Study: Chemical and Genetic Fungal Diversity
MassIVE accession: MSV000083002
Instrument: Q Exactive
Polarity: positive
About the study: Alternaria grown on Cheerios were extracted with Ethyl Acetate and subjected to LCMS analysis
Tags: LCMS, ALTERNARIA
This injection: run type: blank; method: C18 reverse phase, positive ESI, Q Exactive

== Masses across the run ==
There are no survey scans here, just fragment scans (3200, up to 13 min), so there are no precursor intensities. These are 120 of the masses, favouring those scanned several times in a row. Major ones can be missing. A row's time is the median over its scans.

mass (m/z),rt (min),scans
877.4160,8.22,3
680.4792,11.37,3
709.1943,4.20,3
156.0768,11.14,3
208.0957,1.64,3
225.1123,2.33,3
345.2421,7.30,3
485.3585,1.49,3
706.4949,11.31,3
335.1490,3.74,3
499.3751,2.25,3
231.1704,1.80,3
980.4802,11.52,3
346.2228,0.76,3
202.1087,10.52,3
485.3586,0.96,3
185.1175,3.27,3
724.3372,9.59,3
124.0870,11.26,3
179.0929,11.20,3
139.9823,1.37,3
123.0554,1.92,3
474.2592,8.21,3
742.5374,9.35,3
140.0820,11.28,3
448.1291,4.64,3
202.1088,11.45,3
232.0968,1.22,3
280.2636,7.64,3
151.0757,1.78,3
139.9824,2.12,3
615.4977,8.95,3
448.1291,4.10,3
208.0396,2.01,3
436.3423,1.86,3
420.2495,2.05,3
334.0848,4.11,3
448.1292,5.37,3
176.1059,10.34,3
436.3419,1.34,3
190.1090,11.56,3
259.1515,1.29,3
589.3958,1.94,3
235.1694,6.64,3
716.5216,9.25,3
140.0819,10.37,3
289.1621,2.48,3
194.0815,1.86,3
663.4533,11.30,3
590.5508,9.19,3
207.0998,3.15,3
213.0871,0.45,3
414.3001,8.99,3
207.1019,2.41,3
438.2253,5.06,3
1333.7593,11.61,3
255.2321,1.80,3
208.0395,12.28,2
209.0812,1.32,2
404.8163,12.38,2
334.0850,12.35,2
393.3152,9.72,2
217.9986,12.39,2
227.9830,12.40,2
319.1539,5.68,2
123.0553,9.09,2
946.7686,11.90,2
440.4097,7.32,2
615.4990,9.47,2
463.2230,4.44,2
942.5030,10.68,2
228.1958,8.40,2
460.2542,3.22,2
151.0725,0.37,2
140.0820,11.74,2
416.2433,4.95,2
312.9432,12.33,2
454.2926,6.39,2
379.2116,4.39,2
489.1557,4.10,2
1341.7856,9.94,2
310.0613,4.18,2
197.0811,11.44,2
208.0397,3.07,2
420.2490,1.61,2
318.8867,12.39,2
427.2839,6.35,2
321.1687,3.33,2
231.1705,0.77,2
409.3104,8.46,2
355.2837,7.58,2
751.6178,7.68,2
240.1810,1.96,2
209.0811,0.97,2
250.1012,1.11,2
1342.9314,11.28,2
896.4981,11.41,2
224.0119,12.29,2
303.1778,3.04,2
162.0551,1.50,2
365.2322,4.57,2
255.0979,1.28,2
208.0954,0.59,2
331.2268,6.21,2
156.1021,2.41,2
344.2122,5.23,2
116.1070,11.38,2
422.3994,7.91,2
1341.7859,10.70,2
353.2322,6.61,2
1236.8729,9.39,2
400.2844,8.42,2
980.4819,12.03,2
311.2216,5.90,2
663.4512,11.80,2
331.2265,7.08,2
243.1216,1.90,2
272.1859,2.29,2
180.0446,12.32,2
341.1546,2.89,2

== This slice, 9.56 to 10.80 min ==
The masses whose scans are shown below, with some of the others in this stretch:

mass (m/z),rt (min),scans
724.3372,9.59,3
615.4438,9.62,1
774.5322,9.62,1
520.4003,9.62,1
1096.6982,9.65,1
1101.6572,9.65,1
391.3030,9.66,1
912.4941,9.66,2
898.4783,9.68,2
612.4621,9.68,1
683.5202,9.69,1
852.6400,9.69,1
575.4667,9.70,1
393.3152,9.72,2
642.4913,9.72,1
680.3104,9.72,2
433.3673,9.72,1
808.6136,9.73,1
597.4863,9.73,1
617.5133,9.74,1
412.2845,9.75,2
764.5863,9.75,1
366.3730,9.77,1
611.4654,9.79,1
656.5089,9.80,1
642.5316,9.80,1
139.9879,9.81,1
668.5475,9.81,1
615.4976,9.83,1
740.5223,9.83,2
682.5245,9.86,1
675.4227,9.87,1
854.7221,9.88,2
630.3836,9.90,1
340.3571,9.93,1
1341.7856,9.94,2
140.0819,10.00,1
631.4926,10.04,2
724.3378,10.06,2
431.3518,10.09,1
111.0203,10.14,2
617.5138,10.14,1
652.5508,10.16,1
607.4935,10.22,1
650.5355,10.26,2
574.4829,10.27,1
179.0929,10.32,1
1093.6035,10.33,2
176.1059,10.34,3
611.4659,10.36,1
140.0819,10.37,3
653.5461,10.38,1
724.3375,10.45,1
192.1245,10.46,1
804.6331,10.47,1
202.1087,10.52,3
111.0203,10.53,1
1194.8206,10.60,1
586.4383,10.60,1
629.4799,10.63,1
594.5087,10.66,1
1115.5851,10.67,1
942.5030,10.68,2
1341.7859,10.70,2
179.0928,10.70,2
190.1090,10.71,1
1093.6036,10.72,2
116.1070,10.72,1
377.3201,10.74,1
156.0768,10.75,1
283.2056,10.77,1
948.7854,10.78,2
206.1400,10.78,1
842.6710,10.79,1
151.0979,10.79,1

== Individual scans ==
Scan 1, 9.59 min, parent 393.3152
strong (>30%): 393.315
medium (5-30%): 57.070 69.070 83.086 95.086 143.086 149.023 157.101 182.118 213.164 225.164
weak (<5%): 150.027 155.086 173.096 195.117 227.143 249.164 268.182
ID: Likely formula C28H40O ([M+H]+, ion C28H41O+). Estimated probability 0.73.
Peaks:
  57.070: C4H9+
  69.070: C5H9+
  83.086: C6H11+
  95.086: C7H11+
  143.086: C11H11+
  155.086: C12H11+
  157.101: C12H13+
  173.096: C12H13O+
  195.117: C15H15+
  213.164: C16H21+
  225.164: C17H21+
  227.143: C16H19O+
  249.164: C19H21+
  268.182: C19H24O+•
  393.315: C28H41O+ precursor
Possible structures for C28H40O [M+H]+ (probability):
  Ergosta-4,6,8(14),22-tetraen-3-one, CC(C)C(C)C=CC(C)C1CCC2=C3C=CC4=CC(=O)CCC4(C)C3CCC21C 39%
  other 61%

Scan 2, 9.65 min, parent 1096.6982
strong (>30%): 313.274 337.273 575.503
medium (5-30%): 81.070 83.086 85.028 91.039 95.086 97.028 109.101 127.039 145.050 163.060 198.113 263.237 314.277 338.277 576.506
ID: Small ions: 163.060 C6H11O5+, 145.050 C6H9O4+, 127.039 C6H7O3+, 109.101 C8H13+, 97.028 C5H5O2+, 95.086 C7H11+, 91.039 C3H7O3+, 85.028 C4H5O2+, 83.086 C6H11+, 81.070 C6H9+. Possible markers: 163.060 (hexose oxonium). Formula: undetermined. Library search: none.

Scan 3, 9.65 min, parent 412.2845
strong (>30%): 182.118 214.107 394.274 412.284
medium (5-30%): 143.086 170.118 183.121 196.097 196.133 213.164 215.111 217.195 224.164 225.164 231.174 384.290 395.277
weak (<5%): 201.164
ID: Composition C26H38NO3+; not identified further. Estimated probability 0.99. Likely class: Prenol lipids.
Peaks:
  143.086: C11H11+
  170.118: C9H16NO2+
  182.118: C10H16NO2+
  196.097: C10H14NO3+
  196.133: C11H18NO2+
  201.164: C15H21+
  213.164: C16H21+
  217.195: C16H25+
  224.164: C13H22NO2+
  225.164: C17H21+
  231.174: C16H23O+
  384.290: C25H38NO2+ (loss of CO)
  394.274: C26H36NO2+ (loss of H2O)
  412.284: C26H38NO3+ precursor

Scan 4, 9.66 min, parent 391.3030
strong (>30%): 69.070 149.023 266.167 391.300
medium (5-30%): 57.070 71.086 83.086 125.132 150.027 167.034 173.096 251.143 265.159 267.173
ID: Small ions: 125.132 C9H17+, 83.086 C6H11+, 71.086 C5H11+, 69.070 C5H9+, 57.070 C4H9+. Formula: undetermined. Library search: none.

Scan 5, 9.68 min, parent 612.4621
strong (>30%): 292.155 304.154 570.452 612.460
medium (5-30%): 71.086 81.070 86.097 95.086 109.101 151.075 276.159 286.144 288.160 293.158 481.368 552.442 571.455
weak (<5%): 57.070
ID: Neutral losses: C2H2O to 570.452, C2H4O2 to 552.442. Candidate ion formulas, none certain: C38H62NO5+, score 0.82. Under C38H62NO5+: assigned product ions: 570.452 C36H60NO4+, 552.442 C36H58NO3+, 481.368 C32H49O3+, 304.154 C17H22NO4+, 292.155 C16H22NO4+, 288.160 C17H22NO3+, 286.144 C17H20NO3+, 276.159 C16H22NO3+, 151.075 C9H11O2+, 109.101 C8H13+, 95.086 C7H11+, 81.070 C6H9+, 71.086 C5H11+, 57.070 C4H9+. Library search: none.

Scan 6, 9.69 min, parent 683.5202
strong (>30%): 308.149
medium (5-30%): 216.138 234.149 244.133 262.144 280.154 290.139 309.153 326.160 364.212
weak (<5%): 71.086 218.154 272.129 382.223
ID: Best ion formula, uncertain: C38H71N2O8+. Estimated probability 0.58.
Peaks:
  71.086: C5H11+
  216.138: C14H18NO+
  218.154: C14H20NO+
  234.149: C14H20NO2+
  244.133: C15H18NO2+
  262.144: C15H20NO3+
  272.129: C16H18NO3+
  280.154: C15H22NO4+
  290.139: C16H20NO4+
  308.149: C16H22NO5+
  326.160: C16H24NO6+
  364.212: C20H30NO5+
  382.223: C20H32NO6+

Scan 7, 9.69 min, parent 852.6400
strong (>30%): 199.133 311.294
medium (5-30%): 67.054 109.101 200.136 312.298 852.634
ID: Small ions: 109.101 C8H13+, 67.054 C5H7+. Formula: undetermined. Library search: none.

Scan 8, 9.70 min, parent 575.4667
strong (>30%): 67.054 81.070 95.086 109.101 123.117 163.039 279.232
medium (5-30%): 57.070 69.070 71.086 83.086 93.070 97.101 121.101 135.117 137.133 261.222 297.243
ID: Best ion formula, uncertain: C36H63O5+. A better scan would help confirm this. Estimated probability 0.80.
Peaks:
  57.070: C4H9+
  67.054: C5H7+
  69.070: C5H9+
  71.086: C5H11+
  81.070: C6H9+
  83.086: C6H11+
  93.070: C7H9+
  95.086: C7H11+
  97.101: C7H13+
  109.101: C8H13+
  121.101: C9H13+
  123.117: C9H15+
  135.117: C10H15+
  137.133: C10H17+
  163.039: C9H7O3+
  261.222: C18H29O+
  279.232: C18H31O2+
  297.243: C18H33O3+

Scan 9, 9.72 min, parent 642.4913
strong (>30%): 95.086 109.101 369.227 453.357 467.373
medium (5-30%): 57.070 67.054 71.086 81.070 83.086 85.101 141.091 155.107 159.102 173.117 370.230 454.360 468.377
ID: Likely formula C36H64O8 ([M+NH4]+, ion C36H68NO8+). Estimated probability 0.82. Likely class: Glycerolipids.
Peaks:
  57.070: C4H9+
  67.054: C5H7+
  71.086: C5H11+
  81.070: C6H9+
  83.086: C6H11+
  85.101: C6H13+
  95.086: C7H11+
  109.101: C8H13+
  141.091: C8H13O2+
  155.107: C9H15O2+
  159.102: C8H15O3+
  173.117: C9H17O3+
  369.227: C20H33O6+
  453.357: C27H49O5+
  467.373: C28H51O5+

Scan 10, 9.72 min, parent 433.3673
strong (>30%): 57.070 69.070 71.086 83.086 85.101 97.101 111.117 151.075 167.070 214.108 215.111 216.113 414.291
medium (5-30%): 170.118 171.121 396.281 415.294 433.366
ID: Likely formula C28H48O3 ([M+H]+, ion C28H49O3+). Estimated probability 0.74. Likely class: Prenol lipids.
Peaks:
  57.070: C4H9+
  69.070: C5H9+
  71.086: C5H11+
  83.086: C6H11+
  85.101: C6H13+
  97.101: C7H13+
  111.117: C8H15+
  151.075: C9H11O2+
  167.070: C9H11O3+
  433.366: C28H49O3+ precursor

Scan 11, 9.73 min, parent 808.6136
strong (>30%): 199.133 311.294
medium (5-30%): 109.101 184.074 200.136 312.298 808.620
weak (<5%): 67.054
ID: Likely formula C43H82O12 ([M+NH4]+, ion C43H86NO12+). Estimated probability 0.89.
Peaks:
  67.054: C5H7+
  109.101: C8H13+
  199.133: C11H19O3+
  311.294: C20H39O2+
  808.620: C43H86NO12+ precursor
Possible structures for C43H82O12 [M+NH4]+ (probability):
  CCCCCCCCCCCCCCCCCC(=O)OCCOCCOCCOCCOCCOCCOCCOCCOC(=O)CCCCCCCC=O (in silico) 21%
  other 79%

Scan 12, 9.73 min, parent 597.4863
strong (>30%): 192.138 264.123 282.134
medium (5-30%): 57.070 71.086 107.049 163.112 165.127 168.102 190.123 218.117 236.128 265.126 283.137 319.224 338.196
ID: Small ions: 165.127 C11H17O+, 163.112 C11H15O+, 107.049 C7H7O+, 71.086 C5H11+, 57.070 C4H9+. Formula: undetermined. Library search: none.

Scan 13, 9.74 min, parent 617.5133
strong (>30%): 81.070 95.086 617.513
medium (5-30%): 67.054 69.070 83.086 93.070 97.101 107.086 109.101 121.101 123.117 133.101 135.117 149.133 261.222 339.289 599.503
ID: Best ion formula, uncertain: C39H69O5+. Estimated probability 0.70.
Peaks:
  67.054: C5H7+
  69.070: C5H9+
  81.070: C6H9+
  83.086: C6H11+
  93.070: C7H9+
  95.086: C7H11+
  97.101: C7H13+
  107.086: C8H11+
  109.101: C8H13+
  121.101: C9H13+
  123.117: C9H15+
  133.101: C10H13+
  135.117: C10H15+
  149.133: C11H17+
  261.222: C18H29O+
  339.289: C21H39O3+
  599.503: C39H67O4+ (loss of H2O)
  617.513: C39H69O5+ precursor

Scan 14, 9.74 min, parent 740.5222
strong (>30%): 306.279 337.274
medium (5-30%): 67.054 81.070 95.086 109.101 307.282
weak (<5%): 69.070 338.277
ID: Likely formula C41H74NO8P ([M+H]+, ion C41H75NO8P+). Estimated probability 0.97. Likely class: Glycerophospholipids.
Peaks:
  67.054: C5H7+
  69.070: C5H9+
  81.070: C6H9+
  95.086: C7H11+
  109.101: C8H13+
  306.279: C20H36NO+
  337.274: C21H37O3+

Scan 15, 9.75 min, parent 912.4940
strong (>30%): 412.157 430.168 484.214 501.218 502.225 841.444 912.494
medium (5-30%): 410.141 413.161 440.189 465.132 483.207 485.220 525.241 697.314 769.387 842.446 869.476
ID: Formula: undetermined. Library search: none.

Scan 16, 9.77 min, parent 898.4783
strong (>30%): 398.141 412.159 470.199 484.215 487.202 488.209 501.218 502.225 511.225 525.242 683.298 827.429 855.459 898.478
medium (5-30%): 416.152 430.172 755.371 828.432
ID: Formula: undetermined. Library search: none.

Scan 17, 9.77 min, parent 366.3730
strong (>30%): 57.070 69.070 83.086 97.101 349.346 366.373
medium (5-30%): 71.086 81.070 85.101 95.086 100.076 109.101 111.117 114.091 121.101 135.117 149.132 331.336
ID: Likely formula C24H47NO ([M+H]+, ion C24H48NO+). Estimated probability 0.95. Likely class: Fatty Acyls.
Peaks:
  57.070: C4H9+
  69.070: C5H9+
  71.086: C5H11+
  81.070: C6H9+
  83.086: C6H11+
  85.101: C6H13+
  95.086: C7H11+
  97.101: C7H13+
  100.076: C5H10NO+
  109.101: C8H13+
  111.117: C8H15+
  114.091: C6H12NO+
  121.101: C9H13+
  135.117: C10H15+
  149.132: C11H17+
  331.336: C24H43+ (loss of H2O + NH3)
  349.346: C24H45O+ (loss of NH3)
  366.373: C24H48NO+ precursor

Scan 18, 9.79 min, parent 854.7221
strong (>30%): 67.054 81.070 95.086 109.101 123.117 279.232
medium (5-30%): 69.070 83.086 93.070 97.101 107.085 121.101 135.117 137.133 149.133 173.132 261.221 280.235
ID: C54H96NO6+ fits the precursor's mass; [M+NH4]+ of C54H92O6. Structure not assigned.
Peaks:
  67.054: C5H7+
  69.070: C5H9+
  81.070: C6H9+
  83.086: C6H11+
  93.070: C7H9+
  95.086: C7H11+
  97.101: C7H13+
  107.085: C8H11+
  109.101: C8H13+
  121.101: C9H13+
  123.117: C9H15+
  135.117: C10H15+
  137.133: C10H17+
  149.133: C11H17+
  173.132: C13H17+
  261.221: C18H29O+
  279.232: C18H31O2+

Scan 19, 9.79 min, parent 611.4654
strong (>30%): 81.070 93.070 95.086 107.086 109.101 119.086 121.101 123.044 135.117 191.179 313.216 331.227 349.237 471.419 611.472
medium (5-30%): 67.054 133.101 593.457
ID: Neutral losses: H2O to 593.457. Candidate ion formulas, none certain: C39H63O5+, score 0.73. Under C39H63O5+: assigned product ions: 593.457 C39H61O4+, 471.419 C32H55O2+, 349.237 C21H33O4+, 331.227 C21H31O3+, 313.216 C21H29O2+, 191.179 C14H23+, 135.117 C10H15+, 133.101 C10H13+, 123.044 C7H7O2+, 121.101 C9H13+, 119.086 C9H11+, 109.101 C8H13+, 107.086 C8H11+, 95.086 C7H11+, 93.070 C7H9+, 81.070 C6H9+, 67.054 C5H7+. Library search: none.

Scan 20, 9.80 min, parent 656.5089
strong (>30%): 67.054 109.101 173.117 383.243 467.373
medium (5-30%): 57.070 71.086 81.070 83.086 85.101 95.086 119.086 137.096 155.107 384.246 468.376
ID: Best ion formula, uncertain: C37H70NO8+.
Peaks:
  57.070: C4H9+
  67.054: C5H7+
  71.086: C5H11+
  81.070: C6H9+
  83.086: C6H11+
  85.101: C6H13+
  95.086: C7H11+
  109.101: C8H13+
  119.086: C9H11+
  137.096: C9H13O+
  155.107: C9H15O2+
  173.117: C9H17O3+
  383.243: C21H35O6+
  467.373: C28H51O5+

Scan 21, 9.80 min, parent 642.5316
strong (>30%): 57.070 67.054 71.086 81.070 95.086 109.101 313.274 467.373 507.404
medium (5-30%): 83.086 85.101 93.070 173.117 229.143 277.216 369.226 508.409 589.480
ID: Likely formula C37H68O7 ([M+NH4]+, ion C37H72NO7+). Estimated probability 0.74.
Peaks:
  57.070: C4H9+
  67.054: C5H7+
  71.086: C5H11+
  81.070: C6H9+
  83.086: C6H11+
  85.101: C6H13+
  93.070: C7H9+
  95.086: C7H11+
  109.101: C8H13+
  173.117: C9H17O3+
  229.143: C12H21O4+
  277.216: C18H29O2+
  313.274: C19H37O3+
  467.373: C28H51O5+

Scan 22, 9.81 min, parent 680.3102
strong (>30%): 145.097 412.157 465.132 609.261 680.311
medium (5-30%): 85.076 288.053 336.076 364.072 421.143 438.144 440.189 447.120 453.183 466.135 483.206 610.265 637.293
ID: Small ions: 145.097 C6H13N2O2+, 85.076 C4H9N2+. Formula: undetermined. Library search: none.

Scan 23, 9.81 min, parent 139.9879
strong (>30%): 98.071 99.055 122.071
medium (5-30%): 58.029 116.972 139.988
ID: Formula: undetermined. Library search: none.

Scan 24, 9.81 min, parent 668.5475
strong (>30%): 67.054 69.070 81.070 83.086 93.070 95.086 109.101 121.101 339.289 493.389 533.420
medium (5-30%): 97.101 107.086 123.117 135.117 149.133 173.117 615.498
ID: Best ion formula, uncertain: C39H74NO7+.
Peaks:
  67.054: C5H7+
  69.070: C5H9+
  81.070: C6H9+
  83.086: C6H11+
  93.070: C7H9+
  95.086: C7H11+
  97.101: C7H13+
  107.086: C8H11+
  109.101: C8H13+
  121.101: C9H13+
  123.117: C9H15+
  135.117: C10H15+
  149.133: C11H17+
  173.117: C9H17O3+
  339.289: C21H39O3+
  493.389: C30H53O5+
  615.498: C39H67O5+ (loss of 2 H2O + NH3)

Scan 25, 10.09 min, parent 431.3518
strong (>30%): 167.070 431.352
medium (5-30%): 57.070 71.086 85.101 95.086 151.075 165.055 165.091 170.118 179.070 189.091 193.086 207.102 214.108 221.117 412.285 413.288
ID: Composition C28H47O3+; not identified further. Estimated probability 0.99.
Peaks:
  57.070: C4H9+
  71.086: C5H11+
  85.101: C6H13+
  95.086: C7H11+
  151.075: C9H11O2+
  165.055: C9H9O3+
  165.091: C10H13O2+
  167.070: C9H11O3+
  179.070: C10H11O3+
  189.091: C12H13O2+
  193.086: C11H13O3+
  207.102: C12H15O3+
  221.117: C13H17O3+
  431.352: C28H47O3+ precursor

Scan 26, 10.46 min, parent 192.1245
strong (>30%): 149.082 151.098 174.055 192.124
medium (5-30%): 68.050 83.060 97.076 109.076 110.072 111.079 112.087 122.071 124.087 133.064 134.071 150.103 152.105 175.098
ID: Best ion formula, uncertain: C9H14N5+. Estimated probability 0.58.
Peaks:
  68.050: C4H6N+
  83.060: C4H7N2+
  97.076: C5H9N2+ (loss of C4H5N3)
  109.076: C6H9N2+ (loss of C3H5N3)
  110.072: C5H8N3+ (loss of C4H6N2)
  112.087: C5H10N3+ (loss of C4H4N2)
  122.071: C6H8N3+ (loss of C3H6N2)
  124.087: C6H10N3+ (loss of C3H4N2)
  134.071: C7H8N3+ (loss of C2H6N2)
  149.082: C7H9N4+ (loss of C2H5N)
  150.103: C8H12N3+ (loss of CH2N2)
  151.098: C7H11N4+ (loss of C2H3N)
  175.098: C9H11N4+ (loss of NH3)
  192.124: C9H14N5+ precursor

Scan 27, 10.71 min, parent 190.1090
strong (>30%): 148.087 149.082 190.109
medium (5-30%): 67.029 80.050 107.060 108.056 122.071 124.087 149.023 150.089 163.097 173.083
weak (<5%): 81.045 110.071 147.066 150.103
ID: Composition C9H12N5+; not identified further. Estimated probability 0.99.
Peaks:
  67.029: C3H3N2+
  80.050: C5H6N+
  81.045: C4H5N2+
  107.060: C6H7N2+ (loss of C3H5N3)
  108.056: C5H6N3+ (loss of C4H6N2)
  110.071: C5H8N3+ (loss of C4H4N2)
  122.071: C6H8N3+ (loss of C3H4N2)
  124.087: C6H10N3+ (loss of C3H2N2)
  147.066: C7H7N4+ (loss of C2H5N)
  148.087: C8H10N3+ (loss of CH2N2)
  149.082: C7H9N4+ (loss of C2H3N)
  150.103: C8H12N3+ (loss of CN2)
  163.097: C8H11N4+ (loss of HCN)
  173.083: C9H9N4+ (loss of NH3)
  190.109: C9H12N5+ precursor

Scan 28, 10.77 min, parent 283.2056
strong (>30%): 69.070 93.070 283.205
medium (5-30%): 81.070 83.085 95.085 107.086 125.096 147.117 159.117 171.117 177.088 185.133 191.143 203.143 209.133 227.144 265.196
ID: Composition C20H27O+; not identified further. Estimated probability 1.00.
Peaks:
  69.070: C5H9+
  81.070: C6H9+
  83.085: C6H11+
  93.070: C7H9+
  95.085: C7H11+
  107.086: C8H11+
  125.096: C8H13O+
  147.117: C11H15+
  159.117: C12H15+
  171.117: C13H15+
  185.133: C14H17+ (loss of C6H10O)
  191.143: C13H19O+ (loss of C7H8)
  203.143: C14H19O+ (loss of C6H8)
  209.133: C16H17+ (loss of C4H10O)
  227.144: C16H19O+ (loss of C4H8)
  265.196: C20H25+ (loss of H2O)
  283.205: C20H27O+ precursor

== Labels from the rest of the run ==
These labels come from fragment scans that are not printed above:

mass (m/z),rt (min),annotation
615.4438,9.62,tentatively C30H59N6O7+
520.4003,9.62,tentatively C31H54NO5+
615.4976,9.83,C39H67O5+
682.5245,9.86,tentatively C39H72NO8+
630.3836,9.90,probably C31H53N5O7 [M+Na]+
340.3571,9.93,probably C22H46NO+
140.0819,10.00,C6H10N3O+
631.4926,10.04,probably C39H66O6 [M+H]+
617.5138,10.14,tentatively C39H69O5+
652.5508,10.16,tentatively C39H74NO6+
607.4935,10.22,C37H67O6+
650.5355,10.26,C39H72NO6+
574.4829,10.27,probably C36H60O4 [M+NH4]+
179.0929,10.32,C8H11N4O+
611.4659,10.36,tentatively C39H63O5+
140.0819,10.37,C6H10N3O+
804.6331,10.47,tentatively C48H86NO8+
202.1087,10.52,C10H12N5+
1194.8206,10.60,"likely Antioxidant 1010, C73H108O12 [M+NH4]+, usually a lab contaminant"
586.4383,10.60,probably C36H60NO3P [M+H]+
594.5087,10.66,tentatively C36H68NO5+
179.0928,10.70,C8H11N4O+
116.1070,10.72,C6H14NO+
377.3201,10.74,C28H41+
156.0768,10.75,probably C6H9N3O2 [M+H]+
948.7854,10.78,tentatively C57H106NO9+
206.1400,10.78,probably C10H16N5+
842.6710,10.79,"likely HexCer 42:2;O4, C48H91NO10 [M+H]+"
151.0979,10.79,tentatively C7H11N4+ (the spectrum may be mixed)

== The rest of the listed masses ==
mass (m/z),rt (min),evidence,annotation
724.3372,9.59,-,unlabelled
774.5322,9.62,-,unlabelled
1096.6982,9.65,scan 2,unlabelled
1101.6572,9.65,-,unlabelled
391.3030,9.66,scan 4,unlabelled
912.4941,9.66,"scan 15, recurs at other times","unlabelled (perhaps background, or a peak's tail)"
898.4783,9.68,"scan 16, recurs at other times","unlabelled (perhaps background, or a peak's tail)"
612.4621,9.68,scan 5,unlabelled
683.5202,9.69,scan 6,tentatively C38H71N2O8+
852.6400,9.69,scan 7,unlabelled
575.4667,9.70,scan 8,tentatively C36H63O5+
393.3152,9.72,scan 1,probably C28H40O [M+H]+
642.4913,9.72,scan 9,probably C36H64O8 [M+NH4]+
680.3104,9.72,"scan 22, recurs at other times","unlabelled (perhaps background, or a peak's tail)"
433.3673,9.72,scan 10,probably C28H48O3 [M+H]+
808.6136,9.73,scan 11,probably C43H82O12 [M+NH4]+
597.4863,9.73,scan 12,unlabelled
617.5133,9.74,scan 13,tentatively C39H69O5+
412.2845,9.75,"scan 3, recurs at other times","C26H38NO3+ (perhaps background, or a peak's tail)"
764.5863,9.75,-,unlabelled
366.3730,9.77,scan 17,probably C24H47NO [M+H]+
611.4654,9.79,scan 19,unlabelled
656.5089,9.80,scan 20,tentatively C37H70NO8+
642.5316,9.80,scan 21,probably C37H68O7 [M+NH4]+
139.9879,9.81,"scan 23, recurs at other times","unlabelled (perhaps background, or a peak's tail)"
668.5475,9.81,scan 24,tentatively C39H74NO7+
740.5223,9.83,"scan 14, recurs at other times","probably C41H74NO8P [M+H]+ (perhaps background, or a peak's tail)"
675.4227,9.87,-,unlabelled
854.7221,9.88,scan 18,probably C54H92O6 [M+NH4]+
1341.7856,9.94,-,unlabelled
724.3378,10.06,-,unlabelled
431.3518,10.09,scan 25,C28H47O3+
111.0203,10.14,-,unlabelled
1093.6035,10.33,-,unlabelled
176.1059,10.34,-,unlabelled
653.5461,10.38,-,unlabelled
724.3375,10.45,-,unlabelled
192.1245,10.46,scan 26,tentatively C9H14N5+
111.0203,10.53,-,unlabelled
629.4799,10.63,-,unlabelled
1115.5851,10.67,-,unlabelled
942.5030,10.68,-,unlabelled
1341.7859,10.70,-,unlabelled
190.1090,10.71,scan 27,C9H12N5+
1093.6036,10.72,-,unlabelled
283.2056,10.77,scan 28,C20H27O+